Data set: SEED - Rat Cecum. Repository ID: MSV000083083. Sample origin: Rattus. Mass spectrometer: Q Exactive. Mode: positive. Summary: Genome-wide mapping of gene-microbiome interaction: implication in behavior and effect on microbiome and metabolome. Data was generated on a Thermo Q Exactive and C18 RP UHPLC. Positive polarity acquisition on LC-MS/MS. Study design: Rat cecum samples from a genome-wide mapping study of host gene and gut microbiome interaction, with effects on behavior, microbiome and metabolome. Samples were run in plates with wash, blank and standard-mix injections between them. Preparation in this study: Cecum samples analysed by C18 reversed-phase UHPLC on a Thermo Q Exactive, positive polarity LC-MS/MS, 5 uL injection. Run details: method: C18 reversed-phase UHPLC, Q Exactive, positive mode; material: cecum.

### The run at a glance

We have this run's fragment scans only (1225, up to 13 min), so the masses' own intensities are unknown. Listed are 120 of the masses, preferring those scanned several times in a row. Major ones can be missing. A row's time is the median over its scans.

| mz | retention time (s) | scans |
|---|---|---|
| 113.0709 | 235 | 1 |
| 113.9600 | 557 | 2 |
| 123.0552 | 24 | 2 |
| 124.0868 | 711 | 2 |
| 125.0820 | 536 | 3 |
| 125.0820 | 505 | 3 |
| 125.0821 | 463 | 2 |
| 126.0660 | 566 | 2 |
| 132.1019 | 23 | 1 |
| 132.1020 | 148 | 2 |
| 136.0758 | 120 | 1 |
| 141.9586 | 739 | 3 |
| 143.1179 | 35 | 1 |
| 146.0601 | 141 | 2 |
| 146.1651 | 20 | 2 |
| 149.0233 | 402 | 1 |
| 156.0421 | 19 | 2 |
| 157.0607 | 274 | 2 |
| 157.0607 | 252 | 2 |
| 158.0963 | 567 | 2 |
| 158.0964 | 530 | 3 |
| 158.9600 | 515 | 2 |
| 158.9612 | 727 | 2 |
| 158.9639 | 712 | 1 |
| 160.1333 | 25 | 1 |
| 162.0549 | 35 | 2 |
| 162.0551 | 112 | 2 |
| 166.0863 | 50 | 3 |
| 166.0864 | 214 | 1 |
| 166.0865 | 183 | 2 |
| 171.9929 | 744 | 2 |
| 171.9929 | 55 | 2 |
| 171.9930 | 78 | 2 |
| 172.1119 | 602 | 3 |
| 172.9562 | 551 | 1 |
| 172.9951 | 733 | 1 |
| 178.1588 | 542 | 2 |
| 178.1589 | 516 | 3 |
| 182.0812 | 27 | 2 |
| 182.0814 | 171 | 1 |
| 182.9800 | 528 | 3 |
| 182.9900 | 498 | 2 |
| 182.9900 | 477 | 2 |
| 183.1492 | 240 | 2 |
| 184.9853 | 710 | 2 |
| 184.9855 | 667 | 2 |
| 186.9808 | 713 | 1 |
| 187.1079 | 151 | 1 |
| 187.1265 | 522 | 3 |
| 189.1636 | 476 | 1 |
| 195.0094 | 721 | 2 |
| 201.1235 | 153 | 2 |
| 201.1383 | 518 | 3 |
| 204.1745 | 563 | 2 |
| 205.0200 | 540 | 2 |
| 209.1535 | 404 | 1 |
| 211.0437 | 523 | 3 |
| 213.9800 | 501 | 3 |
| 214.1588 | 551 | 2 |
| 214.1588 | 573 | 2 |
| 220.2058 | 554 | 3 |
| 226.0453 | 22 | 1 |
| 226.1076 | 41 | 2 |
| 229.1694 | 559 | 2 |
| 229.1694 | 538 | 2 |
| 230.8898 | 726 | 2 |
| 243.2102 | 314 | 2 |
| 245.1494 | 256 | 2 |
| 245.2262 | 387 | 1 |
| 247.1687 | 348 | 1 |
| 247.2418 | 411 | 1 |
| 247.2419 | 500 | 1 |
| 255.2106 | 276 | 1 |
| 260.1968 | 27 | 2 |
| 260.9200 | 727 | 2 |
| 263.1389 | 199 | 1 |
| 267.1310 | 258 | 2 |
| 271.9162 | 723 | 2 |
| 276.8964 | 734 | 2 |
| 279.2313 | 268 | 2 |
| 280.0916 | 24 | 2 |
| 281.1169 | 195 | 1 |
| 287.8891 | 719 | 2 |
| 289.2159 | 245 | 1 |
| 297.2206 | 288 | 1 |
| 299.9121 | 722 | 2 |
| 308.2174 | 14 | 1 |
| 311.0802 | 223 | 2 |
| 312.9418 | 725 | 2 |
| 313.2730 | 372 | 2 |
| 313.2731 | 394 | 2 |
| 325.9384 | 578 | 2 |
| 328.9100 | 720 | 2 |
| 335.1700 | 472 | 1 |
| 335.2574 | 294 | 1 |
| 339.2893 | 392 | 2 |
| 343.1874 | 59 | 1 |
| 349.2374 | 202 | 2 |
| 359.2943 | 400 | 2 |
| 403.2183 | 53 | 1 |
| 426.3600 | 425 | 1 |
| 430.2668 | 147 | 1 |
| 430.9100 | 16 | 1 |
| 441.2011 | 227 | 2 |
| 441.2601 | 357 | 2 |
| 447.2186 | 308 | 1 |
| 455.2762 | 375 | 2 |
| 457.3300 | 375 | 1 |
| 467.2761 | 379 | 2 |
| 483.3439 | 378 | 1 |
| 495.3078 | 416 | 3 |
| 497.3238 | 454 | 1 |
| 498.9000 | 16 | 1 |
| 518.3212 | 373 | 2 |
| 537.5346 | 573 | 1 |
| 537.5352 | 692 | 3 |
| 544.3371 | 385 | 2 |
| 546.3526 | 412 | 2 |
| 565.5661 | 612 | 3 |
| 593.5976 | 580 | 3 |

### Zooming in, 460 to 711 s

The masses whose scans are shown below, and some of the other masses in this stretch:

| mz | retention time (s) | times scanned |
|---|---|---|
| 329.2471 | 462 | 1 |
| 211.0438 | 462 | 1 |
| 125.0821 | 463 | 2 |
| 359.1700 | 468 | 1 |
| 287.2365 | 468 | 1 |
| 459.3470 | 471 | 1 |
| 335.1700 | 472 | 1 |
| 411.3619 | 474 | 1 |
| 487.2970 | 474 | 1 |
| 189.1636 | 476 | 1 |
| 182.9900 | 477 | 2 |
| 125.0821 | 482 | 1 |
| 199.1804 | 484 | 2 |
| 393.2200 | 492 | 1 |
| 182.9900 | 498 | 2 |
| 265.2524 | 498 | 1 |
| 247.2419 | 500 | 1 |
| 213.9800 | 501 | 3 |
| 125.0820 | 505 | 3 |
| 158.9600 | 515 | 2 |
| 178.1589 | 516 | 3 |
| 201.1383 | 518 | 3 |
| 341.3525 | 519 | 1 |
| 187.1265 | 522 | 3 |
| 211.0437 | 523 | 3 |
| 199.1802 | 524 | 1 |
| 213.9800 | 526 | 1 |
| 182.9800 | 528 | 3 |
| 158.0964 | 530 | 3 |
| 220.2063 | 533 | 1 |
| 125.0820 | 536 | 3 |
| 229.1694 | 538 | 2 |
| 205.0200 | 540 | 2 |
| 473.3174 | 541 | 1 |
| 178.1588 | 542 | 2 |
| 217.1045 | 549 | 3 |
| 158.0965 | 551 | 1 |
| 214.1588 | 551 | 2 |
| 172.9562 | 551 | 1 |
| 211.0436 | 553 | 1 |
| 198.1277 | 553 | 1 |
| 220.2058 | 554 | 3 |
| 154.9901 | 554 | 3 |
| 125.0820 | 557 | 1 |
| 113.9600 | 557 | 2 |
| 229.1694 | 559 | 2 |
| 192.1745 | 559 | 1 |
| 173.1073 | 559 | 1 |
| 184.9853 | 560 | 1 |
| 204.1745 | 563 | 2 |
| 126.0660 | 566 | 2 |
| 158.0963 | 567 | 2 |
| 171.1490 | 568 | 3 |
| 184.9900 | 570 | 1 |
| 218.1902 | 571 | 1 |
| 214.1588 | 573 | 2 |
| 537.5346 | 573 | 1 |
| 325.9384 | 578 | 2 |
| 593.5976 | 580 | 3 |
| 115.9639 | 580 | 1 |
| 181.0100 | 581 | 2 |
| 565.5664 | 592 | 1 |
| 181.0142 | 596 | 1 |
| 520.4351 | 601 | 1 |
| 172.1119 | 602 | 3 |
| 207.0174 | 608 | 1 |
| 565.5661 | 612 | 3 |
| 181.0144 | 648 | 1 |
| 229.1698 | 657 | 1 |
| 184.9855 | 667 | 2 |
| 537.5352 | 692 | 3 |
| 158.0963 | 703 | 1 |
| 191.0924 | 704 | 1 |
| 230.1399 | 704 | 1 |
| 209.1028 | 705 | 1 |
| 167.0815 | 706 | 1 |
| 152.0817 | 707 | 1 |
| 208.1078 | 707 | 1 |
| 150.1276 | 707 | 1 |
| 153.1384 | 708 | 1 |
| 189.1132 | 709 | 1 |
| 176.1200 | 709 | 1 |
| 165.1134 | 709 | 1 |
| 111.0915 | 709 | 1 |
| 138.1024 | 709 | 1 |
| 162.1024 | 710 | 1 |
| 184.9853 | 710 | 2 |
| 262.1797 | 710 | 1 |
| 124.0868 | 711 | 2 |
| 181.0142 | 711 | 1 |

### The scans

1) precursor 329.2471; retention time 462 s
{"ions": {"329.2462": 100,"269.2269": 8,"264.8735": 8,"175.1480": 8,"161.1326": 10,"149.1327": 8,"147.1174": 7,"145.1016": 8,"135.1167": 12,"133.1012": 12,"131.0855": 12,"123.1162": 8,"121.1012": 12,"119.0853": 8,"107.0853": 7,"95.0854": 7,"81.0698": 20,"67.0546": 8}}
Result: The ion is C22H33O2+. Confidence 1.00.
Peaks: 67.0546 C5H7+; 81.0698 C6H9+; 95.0854 C7H11+; 107.0853 C8H11+; 119.0853 C9H11+; 121.1012 C9H13+; 123.1162 C9H15+; 131.0855 C10H11+; 133.1012 C10H13+; 135.1167 C10H15+; 145.1016 C11H13+; 147.1174 C11H15+; 149.1327 C11H17+; 161.1326 C12H17+; 175.1480 C13H19+; 269.2269 C20H29+ loss of C2H4O2; 329.2462 C22H33O2+ (precursor)

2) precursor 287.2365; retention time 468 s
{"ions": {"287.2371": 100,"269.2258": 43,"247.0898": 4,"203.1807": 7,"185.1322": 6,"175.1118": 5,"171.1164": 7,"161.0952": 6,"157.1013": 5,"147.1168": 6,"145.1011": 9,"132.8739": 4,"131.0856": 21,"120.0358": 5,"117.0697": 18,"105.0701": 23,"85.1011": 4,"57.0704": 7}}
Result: The ion is C20H31O+. Confidence 1.00.
Peaks: 57.0704 C4H9+; 85.1011 C6H13+; 105.0701 C8H9+; 117.0697 C9H9+; 131.0856 C10H11+; 145.1011 C11H13+; 147.1168 C11H15+; 157.1013 C12H13+; 161.0952 C11H13O+; 171.1164 C13H15+; 175.1118 C12H15O+; 185.1322 C14H17+; 269.2258 C20H29+ loss of H2O; 287.2371 C20H31O+ (precursor)

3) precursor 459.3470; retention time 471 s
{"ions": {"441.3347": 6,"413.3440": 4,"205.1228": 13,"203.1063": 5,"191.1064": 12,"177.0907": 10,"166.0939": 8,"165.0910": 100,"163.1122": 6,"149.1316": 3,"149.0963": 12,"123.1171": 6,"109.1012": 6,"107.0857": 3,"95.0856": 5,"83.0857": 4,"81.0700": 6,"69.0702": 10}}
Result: The ion is C29H47O4+. Confidence 1.00.
Peaks: 69.0702 C5H9+; 81.0700 C6H9+; 83.0857 C6H11+; 95.0856 C7H11+; 109.1012 C8H13+; 123.1171 C9H15+; 149.0963 C10H13O+; 163.1122 C11H15O+; 165.0910 C10H13O2+; 177.0907 C11H13O2+; 191.1064 C12H15O2+; 203.1063 C13H15O2+; 205.1228 C13H17O2+; 441.3347 C29H45O3+ loss of H2O

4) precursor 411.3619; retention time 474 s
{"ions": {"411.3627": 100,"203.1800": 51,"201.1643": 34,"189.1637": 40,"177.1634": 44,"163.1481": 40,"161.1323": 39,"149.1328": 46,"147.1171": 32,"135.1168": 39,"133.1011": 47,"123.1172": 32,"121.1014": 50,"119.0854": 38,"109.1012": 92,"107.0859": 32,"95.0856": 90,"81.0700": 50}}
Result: The ion is C29H47O+. Confidence 0.96.
Peaks: 81.0700 C6H9+; 95.0856 C7H11+; 107.0859 C8H11+; 109.1012 C8H13+; 119.0854 C9H11+; 121.1014 C9H13+; 123.1172 C9H15+; 133.1011 C10H13+; 135.1168 C10H15+; 147.1171 C11H15+; 149.1328 C11H17+; 161.1323 C12H17+; 163.1481 C12H19+; 177.1634 C13H21+; 189.1637 C14H21+; 201.1643 C15H21+; 203.1800 C15H23+; 411.3627 C29H47O+ (precursor)

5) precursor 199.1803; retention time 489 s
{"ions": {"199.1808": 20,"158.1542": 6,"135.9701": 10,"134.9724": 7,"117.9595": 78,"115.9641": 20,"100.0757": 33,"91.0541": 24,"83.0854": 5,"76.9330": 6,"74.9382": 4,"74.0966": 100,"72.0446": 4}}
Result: Likely formula C11H22N2O ([M+H]+, ion C11H23N2O+). Confidence 0.95.
Candidates for C11H22N2O [M+H]+, with the chance of each: 3-cyclohexyl-1,1-diethylurea, CCN(CC)C(=O)NC1CCCCC1 (38%); none of these (62%)
Peaks: 72.0446 C3H6NO+; 74.0966 C4H12N+; 83.0854 C6H11+; 91.0541 C7H7+; 100.0757 C5H10NO+ loss of C6H13N; 158.1542 C9H20NO+ loss of C2H3N; 199.1808 C11H23N2O+ (precursor)

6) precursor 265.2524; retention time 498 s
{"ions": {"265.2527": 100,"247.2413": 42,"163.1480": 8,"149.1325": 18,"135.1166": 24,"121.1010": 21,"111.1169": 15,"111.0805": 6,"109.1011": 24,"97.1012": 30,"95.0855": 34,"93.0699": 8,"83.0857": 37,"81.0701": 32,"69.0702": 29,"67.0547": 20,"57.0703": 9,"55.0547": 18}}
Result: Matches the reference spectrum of FA 18:1: C18H34O2, ion [M+H-H2O]+.
Peaks: 55.0547 C4H7+; 57.0703 C4H9+; 67.0547 C5H7+; 69.0702 C5H9+; 81.0701 C6H9+; 83.0857 C6H11+; 93.0699 C7H9+; 95.0855 C7H11+; 97.1012 C7H13+; 109.1011 C8H13+; 111.0805 C7H11O+; 111.1169 C8H15+; 121.1010 C9H13+; 135.1166 C10H15+; 149.1325 C11H17+; 163.1480 C12H19+; 247.2413 C18H31+ loss of H2O; 265.2527 C18H33O+ (precursor)

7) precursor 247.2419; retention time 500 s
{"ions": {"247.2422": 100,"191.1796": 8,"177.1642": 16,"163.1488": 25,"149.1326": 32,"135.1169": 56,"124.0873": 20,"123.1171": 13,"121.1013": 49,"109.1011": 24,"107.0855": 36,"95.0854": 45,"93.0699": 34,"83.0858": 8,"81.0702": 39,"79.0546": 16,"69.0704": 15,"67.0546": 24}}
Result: Appears at about the same time as scan 6, and together they fit one molecule, C18H34O2, as [M+H-H2O]+ there and [M+H-2H2O]+ here. The ion is then C18H31+.
Peaks: 67.0546 C5H7+; 69.0704 C5H9+; 79.0546 C6H7+; 81.0702 C6H9+; 83.0858 C6H11+; 93.0699 C7H9+; 95.0854 C7H11+; 107.0855 C8H11+; 109.1011 C8H13+; 121.1013 C9H13+; 123.1171 C9H15+; 135.1169 C10H15+; 149.1326 C11H17+ loss of C7H14; 163.1488 C12H19+ loss of C6H12; 177.1642 C13H21+ loss of C5H10; 191.1796 C14H23+ loss of C4H8; 247.2422 C18H31+ (precursor)

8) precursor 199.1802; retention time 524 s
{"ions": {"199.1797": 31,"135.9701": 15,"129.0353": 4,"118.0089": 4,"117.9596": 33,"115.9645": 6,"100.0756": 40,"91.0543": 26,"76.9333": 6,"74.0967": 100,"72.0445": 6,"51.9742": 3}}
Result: Likely formula C11H22N2O ([M+H]+, ion C11H23N2O+). Confidence 0.94.
Candidates for C11H22N2O [M+H]+, with the chance of each: 3-cyclohexyl-1,1-diethylurea, CCN(CC)C(=O)NC1CCCCC1 (38%); none of these (62%)
Peaks: 72.0445 C3H6NO+; 74.0967 C4H12N+; 91.0543 C7H7+; 100.0756 C5H10NO+ loss of C6H13N; 199.1797 C11H23N2O+ (precursor)

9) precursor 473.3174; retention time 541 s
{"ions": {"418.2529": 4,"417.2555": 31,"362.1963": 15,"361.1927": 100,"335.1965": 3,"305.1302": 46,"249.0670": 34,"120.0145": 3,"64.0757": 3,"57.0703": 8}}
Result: Likely formula C29H45O3P ([M+H]+, ion C29H46O3P+). Confidence 0.93. Class: Benzene and substituted derivatives.
Candidates for C29H45O3P [M+H]+, with the chance of each: CC(C)(C)c1ccc(OP(C)(=O)Oc2ccc(C(C)(C)C)cc2C(C)(C)C)c(C(C)(C)C)c1 (25%); bis(2,4-ditert-butylphenyl) methyl phosphite, COP(Oc1ccc(C(C)(C)C)cc1C(C)(C)C)Oc1ccc(C(C)(C)C)cc1C(C)(C)C (14%); Cc1cc(C(C)(C)C)c(OP(O)Oc2ccc(C(C)(C)C)cc2C(C)(C)C)c(C(C)(C)C)c1 (11%); none of these (50%)
Peaks: 57.0703 C4H9+; 249.0670 C13H14O3P+; 305.1302 C17H22O3P+; 361.1927 C21H30O3P+; 417.2555 C25H38O3P+ loss of C4H8

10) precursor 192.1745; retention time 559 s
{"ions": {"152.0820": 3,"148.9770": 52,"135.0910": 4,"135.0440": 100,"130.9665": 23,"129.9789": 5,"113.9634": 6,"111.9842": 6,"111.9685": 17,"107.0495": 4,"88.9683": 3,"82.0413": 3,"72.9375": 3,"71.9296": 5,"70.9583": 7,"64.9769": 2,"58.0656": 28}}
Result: The ion is C13H22N+. This scan alone may not settle the call. Some main peaks are unassigned, so the spectrum may be mixed.

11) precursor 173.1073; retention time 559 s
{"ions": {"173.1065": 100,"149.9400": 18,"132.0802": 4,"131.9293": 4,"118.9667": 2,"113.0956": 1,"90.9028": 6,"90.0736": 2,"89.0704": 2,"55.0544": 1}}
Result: Likely inorganic or metal-containing ion. Confidence 0.80.

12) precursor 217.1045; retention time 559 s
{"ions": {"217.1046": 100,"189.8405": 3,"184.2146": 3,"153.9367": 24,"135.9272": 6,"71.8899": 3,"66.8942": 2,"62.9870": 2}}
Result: Likely inorganic or metal-containing ion. This scan alone may not settle the call. Confidence 0.78.

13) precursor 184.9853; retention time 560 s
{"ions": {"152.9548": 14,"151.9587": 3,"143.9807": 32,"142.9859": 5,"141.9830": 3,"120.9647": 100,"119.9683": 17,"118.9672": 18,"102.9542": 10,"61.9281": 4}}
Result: Likely inorganic or metal-containing ion. Confidence 0.80.

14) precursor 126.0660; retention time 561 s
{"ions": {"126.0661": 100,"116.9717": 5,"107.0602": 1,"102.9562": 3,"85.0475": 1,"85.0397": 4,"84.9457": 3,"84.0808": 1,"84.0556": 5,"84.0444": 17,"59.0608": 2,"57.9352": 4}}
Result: Likely formula C5H7N3O ([M+H]+, ion C5H8N3O+). Confidence 0.99.
Candidates for C5H7N3O [M+H]+, with the chance of each: 2-amino-4-hydroxy-6-methylpyrimidine, Cc1cc(O)nc(N)n1 (48%); none of these (52%)
Peaks: 59.0608 C2H7N2+ loss of C3HNO; 84.0444 C4H6NO+ loss of CH2N2; 84.0556 C3H6N3+ loss of C2H2O; 85.0397 C3H5N2O+ loss of C2H3N; 126.0661 C5H8N3O+ (precursor)

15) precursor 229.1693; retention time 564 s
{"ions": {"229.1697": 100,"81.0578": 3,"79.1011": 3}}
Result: Likely formula C15H20N2 ([M+H]+, ion C15H21N2+). This scan alone may not settle the call. Confidence 0.80.
Candidates for C15H20N2 [M+H]+, with the chance of each: 1-(6-phenylhexyl)imidazole, c1ccc(CCCCCCn2ccnc2)cc1 (13%); none of these (87%)

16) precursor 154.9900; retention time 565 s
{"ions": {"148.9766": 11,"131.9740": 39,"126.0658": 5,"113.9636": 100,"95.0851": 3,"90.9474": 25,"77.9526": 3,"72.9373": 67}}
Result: Likely inorganic or metal-containing ion. Confidence 0.80.

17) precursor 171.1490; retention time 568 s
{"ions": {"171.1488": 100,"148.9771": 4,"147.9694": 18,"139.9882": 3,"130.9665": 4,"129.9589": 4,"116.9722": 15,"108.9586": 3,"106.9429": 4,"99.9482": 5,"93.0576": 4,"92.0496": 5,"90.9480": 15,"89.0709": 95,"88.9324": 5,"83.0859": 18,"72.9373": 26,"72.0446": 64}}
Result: Tentatively 3-Cyclohexyl-1,1-dimethylurea, CN(C)C(=O)NC1CCCCC1 (C9H18N2O, [M+H]+). Confidence 0.59.
Candidates for C9H18N2O [M+H]+, with the chance of each: 3-Cyclohexyl-1,1-dimethylurea, CN(C)C(=O)NC1CCCCC1 (59%); none of these (41%)
Peaks: 72.0446 C3H6NO+ loss of C6H13N; 83.0859 C6H11+ loss of C3H8N2O; 89.0709 C3H9N2O+ loss of C6H10; 92.0496 C6H6N+; 171.1488 C9H19N2O+ (precursor)

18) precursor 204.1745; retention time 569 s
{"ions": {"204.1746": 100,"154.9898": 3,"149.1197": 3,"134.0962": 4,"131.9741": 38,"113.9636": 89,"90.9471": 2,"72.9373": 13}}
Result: Tentative composition C14H22N+. This scan alone may not settle the call. Some main peaks are unassigned, so the spectrum may be mixed.

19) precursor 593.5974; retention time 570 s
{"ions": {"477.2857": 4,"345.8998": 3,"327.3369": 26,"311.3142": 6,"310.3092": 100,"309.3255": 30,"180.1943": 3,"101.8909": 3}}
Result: [M+H]+ of C38H76N2O2; probably CCCCCCCCCCCCCCCCCC(=O)NCCNC(=O)CCCCCCCCCCCCCCCCC or a near isomer. Confidence 0.75. Class: Fatty Acyls.
Peaks: 309.3255 C20H41N2+; 310.3092 C20H40NO+; 327.3369 C20H43N2O+

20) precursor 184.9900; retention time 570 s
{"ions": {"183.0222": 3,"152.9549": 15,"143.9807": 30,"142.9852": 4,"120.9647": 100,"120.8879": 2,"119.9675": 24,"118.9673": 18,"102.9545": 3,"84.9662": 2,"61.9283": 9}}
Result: Likely inorganic or metal-containing ion. Confidence 0.80.

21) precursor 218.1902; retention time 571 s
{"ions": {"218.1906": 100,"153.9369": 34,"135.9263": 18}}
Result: Tentative composition C15H24N+.

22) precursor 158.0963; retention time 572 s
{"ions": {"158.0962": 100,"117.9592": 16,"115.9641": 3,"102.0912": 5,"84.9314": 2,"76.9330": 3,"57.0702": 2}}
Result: Likely inorganic or metal-containing ion. This scan alone may not settle the call. Confidence 0.78.

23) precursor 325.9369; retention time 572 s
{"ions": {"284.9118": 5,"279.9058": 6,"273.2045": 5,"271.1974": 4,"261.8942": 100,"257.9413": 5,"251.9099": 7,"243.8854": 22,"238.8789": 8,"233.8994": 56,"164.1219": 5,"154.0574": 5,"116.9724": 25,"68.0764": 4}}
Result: Likely inorganic or metal-containing ion. Confidence 0.80.

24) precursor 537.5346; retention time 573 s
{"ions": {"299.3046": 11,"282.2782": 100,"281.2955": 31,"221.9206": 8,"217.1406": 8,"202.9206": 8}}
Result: [M+H]+ of C34H68N2O2; probably N-[2-(hexadecanoylamino)ethyl]hexadecanamide, CCCCCCCCCCCCCCCC(=O)NCCNC(=O)CCCCCCCCCCCCCCC or a near isomer. Confidence 0.72.
Peaks: 281.2955 C18H37N2+; 282.2782 C18H36NO+; 299.3046 C18H39N2O+

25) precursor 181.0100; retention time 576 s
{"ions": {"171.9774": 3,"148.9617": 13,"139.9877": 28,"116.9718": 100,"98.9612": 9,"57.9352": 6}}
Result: Likely inorganic or metal-containing ion. Confidence 0.80.

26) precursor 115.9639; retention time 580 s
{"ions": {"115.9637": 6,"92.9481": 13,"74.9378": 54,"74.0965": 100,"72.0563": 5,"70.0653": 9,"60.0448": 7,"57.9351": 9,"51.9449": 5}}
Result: Likely inorganic or metal-containing ion. Confidence 0.80.

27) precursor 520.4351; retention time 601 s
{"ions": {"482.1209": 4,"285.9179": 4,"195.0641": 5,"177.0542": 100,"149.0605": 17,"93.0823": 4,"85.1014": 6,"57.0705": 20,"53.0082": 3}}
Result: Likely formula C32H54O4 ([M+NH4]+, ion C32H58NO4+). Confidence 0.97.
Peaks: 57.0705 C4H9+; 85.1014 C6H13+; 149.0605 C9H9O2+; 177.0542 C10H9O3+

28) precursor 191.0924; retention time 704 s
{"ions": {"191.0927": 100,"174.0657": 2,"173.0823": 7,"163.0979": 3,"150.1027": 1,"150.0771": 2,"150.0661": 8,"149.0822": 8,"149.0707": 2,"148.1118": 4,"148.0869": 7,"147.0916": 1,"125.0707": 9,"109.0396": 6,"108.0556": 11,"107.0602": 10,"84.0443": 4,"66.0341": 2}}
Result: The ion is C9H11N4O+. Confidence 1.00.
Peaks: 66.0341 C4H4N+; 84.0443 C4H6NO+; 107.0602 C6H7N2+ loss of C3H4N2O; 108.0556 C5H6N3+ loss of C4H5NO; 109.0396 C5H5N2O+ loss of C4H6N2; 125.0707 C6H9N2O+ loss of C3H2N2; 148.0869 C8H10N3+ loss of HNCO; 149.0707 C8H9N2O+ loss of CH2N2; 149.0822 C7H9N4+ loss of C2H2O; 150.0661 C7H8N3O+ loss of C2H3N; 163.0979 C8H11N4+ loss of CO; 173.0823 C9H9N4+ loss of H2O; 174.0657 C9H8N3O+ loss of NH3; 191.0927 C9H11N4O+ (precursor)

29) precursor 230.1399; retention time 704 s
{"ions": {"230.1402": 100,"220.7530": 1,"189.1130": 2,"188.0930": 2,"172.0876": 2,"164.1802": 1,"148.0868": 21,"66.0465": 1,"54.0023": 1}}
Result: The ion is C12H16N5+. Confidence 1.00.
Peaks: 148.0868 C8H10N3+ loss of C4H6N2; 172.0876 C10H10N3+ loss of C2H6N2; 188.0930 C9H10N5+ loss of C3H6; 189.1130 C10H13N4+ loss of C2H3N; 230.1402 C12H16N5+ (precursor)

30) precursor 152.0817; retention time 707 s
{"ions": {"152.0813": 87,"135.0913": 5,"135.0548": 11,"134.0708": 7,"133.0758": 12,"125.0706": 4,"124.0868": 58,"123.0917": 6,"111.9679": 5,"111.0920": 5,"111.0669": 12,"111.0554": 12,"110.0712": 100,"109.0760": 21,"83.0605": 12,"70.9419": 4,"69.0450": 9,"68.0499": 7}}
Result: The ion is C7H10N3O+. Confidence 1.00.
Peaks: 68.0499 C4H6N+ loss of C3H4N2O; 69.0450 C3H5N2+ loss of C4H5NO; 83.0605 C4H7N2+ loss of C3H3NO; 109.0760 C6H9N2+ loss of HNCO; 110.0712 C5H8N3+ loss of C2H2O; 111.0554 C5H7N2O+ loss of C2H3N; 124.0868 C6H10N3+ loss of CO; 125.0706 C6H9N2O+ loss of HCN; 134.0708 C7H8N3+ loss of H2O; 135.0548 C7H7N2O+ loss of NH3; 152.0813 C7H10N3O+ (precursor)

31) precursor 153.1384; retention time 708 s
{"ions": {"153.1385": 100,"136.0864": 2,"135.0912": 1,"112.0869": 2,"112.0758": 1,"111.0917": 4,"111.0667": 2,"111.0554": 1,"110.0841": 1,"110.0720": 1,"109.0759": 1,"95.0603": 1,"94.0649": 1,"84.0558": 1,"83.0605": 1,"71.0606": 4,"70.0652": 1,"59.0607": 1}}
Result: The ion is C9H17N2+. Confidence 0.98.
Peaks: 59.0607 C2H7N2+ loss of C7H10; 70.0652 C4H8N+ loss of C5H9N; 71.0606 C3H7N2+ loss of C6H10; 83.0605 C4H7N2+ loss of C5H10; 94.0649 C6H8N+ loss of C3H9N; 95.0603 C5H7N2+ loss of C4H10; 109.0759 C6H9N2+ loss of C3H8; 111.0917 C6H11N2+ loss of C3H6; 153.1385 C9H17N2+ (precursor)

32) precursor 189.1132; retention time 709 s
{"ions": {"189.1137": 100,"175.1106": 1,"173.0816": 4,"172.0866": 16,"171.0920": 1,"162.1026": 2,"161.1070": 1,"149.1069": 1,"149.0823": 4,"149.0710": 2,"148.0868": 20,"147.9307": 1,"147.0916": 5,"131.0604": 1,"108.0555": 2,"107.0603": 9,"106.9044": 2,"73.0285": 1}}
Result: The ion is C10H13N4+. Confidence 1.00.
Peaks: 107.0603 C6H7N2+ loss of C4H6N2; 108.0555 C5H6N3+ loss of C5H7N; 131.0604 C8H7N2+ loss of C2H6N2; 147.0916 C9H11N2+ loss of CH2N2; 148.0868 C8H10N3+ loss of C2H3N; 149.0823 C7H9N4+ loss of C3H4; 149.1069 C9H13N2+ loss of CN2; 162.1026 C9H12N3+ loss of HCN; 172.0866 C10H10N3+ loss of NH3; 173.0816 C9H9N4+ loss of CH4; 189.1137 C10H13N4+ (precursor)

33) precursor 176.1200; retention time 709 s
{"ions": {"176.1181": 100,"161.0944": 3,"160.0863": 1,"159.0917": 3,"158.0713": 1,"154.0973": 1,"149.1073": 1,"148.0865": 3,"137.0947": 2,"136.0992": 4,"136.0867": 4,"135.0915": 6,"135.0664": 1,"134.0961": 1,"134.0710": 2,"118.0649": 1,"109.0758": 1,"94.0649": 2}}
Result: The ion is C10H14N3+. Confidence 0.92.
Peaks: 94.0649 C6H8N+ loss of C4H6N2; 109.0758 C6H9N2+ loss of C4H5N; 118.0649 C8H8N+ loss of C2H6N2; 134.0710 C7H8N3+ loss of C3H6; 134.0961 C9H12N+ loss of CH2N2; 135.0915 C8H11N2+ loss of C2H3N; 136.0867 C7H10N3+ loss of C3H4; 136.0992 C8H12N2+•; 137.0947 C7H11N3+•; 148.0865 C8H10N3+ loss of C2H4; 149.1073 C9H13N2+ loss of HCN; 159.0917 C10H11N2+ loss of NH3; 160.0863 C9H10N3+ loss of CH4; 161.0944 C9H11N3+•; 176.1181 C10H14N3+ (precursor)

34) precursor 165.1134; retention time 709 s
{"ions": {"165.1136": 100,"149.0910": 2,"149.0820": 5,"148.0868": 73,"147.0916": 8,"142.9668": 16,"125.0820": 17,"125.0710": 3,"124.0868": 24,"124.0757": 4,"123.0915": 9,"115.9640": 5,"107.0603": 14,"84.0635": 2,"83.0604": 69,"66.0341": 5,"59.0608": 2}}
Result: The ion is C8H13N4+. Confidence 1.00.
Peaks: 66.0341 C4H4N+ loss of C4H9N3; 83.0604 C4H7N2+ loss of C4H6N2; 107.0603 C6H7N2+ loss of C2H6N2; 123.0915 C7H11N2+ loss of CH2N2; 124.0868 C6H10N3+ loss of C2H3N; 125.0820 C5H9N4+ loss of C3H4; 148.0868 C8H10N3+ loss of NH3; 149.0820 C7H9N4+ loss of CH4; 165.1136 C8H13N4+ (precursor)

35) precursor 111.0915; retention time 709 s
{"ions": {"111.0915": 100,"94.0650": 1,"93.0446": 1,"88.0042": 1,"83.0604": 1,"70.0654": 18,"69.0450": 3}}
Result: The ion is C6H11N2+. Confidence 1.00.
Peaks: 69.0450 C3H5N2+ loss of C3H6; 70.0654 C4H8N+ loss of C2H3N; 83.0604 C4H7N2+ loss of C2H4; 111.0915 C6H11N2+ (precursor)

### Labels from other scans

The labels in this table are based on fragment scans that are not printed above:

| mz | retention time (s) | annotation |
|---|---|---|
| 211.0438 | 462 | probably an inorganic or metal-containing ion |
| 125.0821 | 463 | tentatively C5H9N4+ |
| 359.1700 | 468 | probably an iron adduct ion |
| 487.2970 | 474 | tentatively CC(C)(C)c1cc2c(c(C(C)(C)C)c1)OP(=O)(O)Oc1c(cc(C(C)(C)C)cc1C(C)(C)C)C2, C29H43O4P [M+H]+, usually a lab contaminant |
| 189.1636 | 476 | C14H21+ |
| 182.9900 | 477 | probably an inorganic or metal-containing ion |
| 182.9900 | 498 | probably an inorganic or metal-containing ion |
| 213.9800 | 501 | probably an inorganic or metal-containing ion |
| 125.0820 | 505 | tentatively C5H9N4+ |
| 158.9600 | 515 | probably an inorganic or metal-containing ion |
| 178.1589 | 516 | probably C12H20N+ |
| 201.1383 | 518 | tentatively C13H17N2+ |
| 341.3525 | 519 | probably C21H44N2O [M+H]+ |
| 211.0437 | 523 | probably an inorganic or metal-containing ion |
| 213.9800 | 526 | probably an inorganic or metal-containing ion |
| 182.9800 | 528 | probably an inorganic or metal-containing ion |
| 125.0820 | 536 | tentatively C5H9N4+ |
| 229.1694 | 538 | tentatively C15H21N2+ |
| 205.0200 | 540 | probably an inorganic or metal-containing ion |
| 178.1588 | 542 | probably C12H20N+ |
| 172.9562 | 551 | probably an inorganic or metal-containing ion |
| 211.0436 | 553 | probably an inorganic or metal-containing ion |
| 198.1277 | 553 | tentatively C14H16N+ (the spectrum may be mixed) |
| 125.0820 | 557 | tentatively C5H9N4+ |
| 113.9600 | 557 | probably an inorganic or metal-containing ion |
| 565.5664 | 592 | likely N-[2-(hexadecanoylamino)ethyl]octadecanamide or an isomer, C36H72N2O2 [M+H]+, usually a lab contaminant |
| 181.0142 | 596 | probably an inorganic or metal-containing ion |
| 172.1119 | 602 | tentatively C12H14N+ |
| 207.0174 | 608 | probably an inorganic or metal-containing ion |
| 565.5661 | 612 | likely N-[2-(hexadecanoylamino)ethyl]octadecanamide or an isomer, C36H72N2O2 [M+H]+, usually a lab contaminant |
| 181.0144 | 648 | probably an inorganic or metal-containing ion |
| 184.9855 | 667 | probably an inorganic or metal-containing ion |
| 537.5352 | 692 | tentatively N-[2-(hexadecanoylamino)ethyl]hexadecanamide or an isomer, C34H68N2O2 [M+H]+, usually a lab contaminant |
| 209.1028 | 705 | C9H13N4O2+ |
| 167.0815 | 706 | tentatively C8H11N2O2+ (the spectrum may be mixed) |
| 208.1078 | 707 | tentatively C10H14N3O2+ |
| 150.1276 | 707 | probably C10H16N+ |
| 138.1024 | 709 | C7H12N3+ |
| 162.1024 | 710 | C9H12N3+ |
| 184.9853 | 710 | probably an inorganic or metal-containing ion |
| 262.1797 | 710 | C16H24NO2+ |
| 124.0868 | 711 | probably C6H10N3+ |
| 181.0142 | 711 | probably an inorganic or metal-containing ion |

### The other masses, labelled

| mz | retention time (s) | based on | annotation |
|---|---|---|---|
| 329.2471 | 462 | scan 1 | C22H33O2+ |
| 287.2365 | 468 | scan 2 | C20H31O+ |
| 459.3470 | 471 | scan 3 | C29H47O4+ |
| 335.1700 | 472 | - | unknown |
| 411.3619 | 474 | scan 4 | C29H47O+ |
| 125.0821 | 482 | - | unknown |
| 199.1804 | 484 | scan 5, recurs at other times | probably C11H22N2O [M+H]+ (perhaps background, or a peak's tail) |
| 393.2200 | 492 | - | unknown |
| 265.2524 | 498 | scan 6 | putatively FA 18:1, C18H34O2 [M+H-H2O]+ |
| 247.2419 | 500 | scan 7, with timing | probably [M+H-2H2O]+ of the molecule that gives 265.2524 (putatively FA 18:1) |
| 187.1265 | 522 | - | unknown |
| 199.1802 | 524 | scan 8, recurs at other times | probably C11H22N2O [M+H]+ (perhaps background, or a peak's tail) |
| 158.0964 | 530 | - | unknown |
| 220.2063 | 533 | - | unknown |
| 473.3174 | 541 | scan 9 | probably C29H45O3P [M+H]+ |
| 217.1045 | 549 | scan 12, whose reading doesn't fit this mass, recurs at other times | unknown (perhaps background, or a peak's tail) |
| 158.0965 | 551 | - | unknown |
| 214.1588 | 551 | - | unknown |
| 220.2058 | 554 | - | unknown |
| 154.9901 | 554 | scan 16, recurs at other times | probably an inorganic or metal-containing ion (perhaps background, or a peak's tail) |
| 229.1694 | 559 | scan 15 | probably C15H20N2 [M+H]+ |
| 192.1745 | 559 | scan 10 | probably C13H22N+ (the spectrum may be mixed) |
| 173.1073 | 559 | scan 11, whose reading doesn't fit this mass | unknown |
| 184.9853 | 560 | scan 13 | probably an inorganic or metal-containing ion |
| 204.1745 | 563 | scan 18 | tentatively C14H22N+ (the spectrum may be mixed) |
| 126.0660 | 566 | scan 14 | probably C5H7N3O [M+H]+ |
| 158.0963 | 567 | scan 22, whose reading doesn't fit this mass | unknown |
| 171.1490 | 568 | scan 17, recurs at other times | tentatively 3-Cyclohexyl-1,1-dimethylurea, C9H18N2O [M+H]+ (perhaps background, or a peak's tail) |
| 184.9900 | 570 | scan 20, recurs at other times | probably an inorganic or metal-containing ion (perhaps background, or a peak's tail) |
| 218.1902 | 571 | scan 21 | tentatively C15H24N+ |
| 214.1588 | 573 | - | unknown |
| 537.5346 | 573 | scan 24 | likely N-[2-(hexadecanoylamino)ethyl]hexadecanamide or an isomer, C34H68N2O2 [M+H]+, usually a lab contaminant |
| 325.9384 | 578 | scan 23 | probably an inorganic or metal-containing ion |
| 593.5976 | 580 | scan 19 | likely CCCCCCCCCCCCCCCCCC(=O)NCCNC(=O)CCCCCCCCCCCCCCCCC or an isomer, C38H76N2O2 [M+H]+, usually a lab contaminant |
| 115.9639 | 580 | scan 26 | probably an inorganic or metal-containing ion |
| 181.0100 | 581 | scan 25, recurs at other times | probably an inorganic or metal-containing ion (perhaps background, or a peak's tail) |
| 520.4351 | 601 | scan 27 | probably C32H54O4 [M+NH4]+ |
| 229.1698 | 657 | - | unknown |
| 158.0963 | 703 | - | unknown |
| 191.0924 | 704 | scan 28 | C9H11N4O+ |
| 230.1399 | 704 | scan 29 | C12H16N5+ |
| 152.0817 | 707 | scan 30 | C7H10N3O+ |
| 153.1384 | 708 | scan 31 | C9H17N2+ |
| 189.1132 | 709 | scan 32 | C10H13N4+ |
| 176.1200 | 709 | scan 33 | C10H14N3+ |
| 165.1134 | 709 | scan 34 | C8H13N4+ |
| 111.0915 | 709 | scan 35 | C6H11N2+ |

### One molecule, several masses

- At 498 s, 2 masses probably come from one molecule, putatively FA 18:1 (C18H34O2): 265.2524 [M+H-H2O]+ and 247.2419 [M+H-2H2O]+.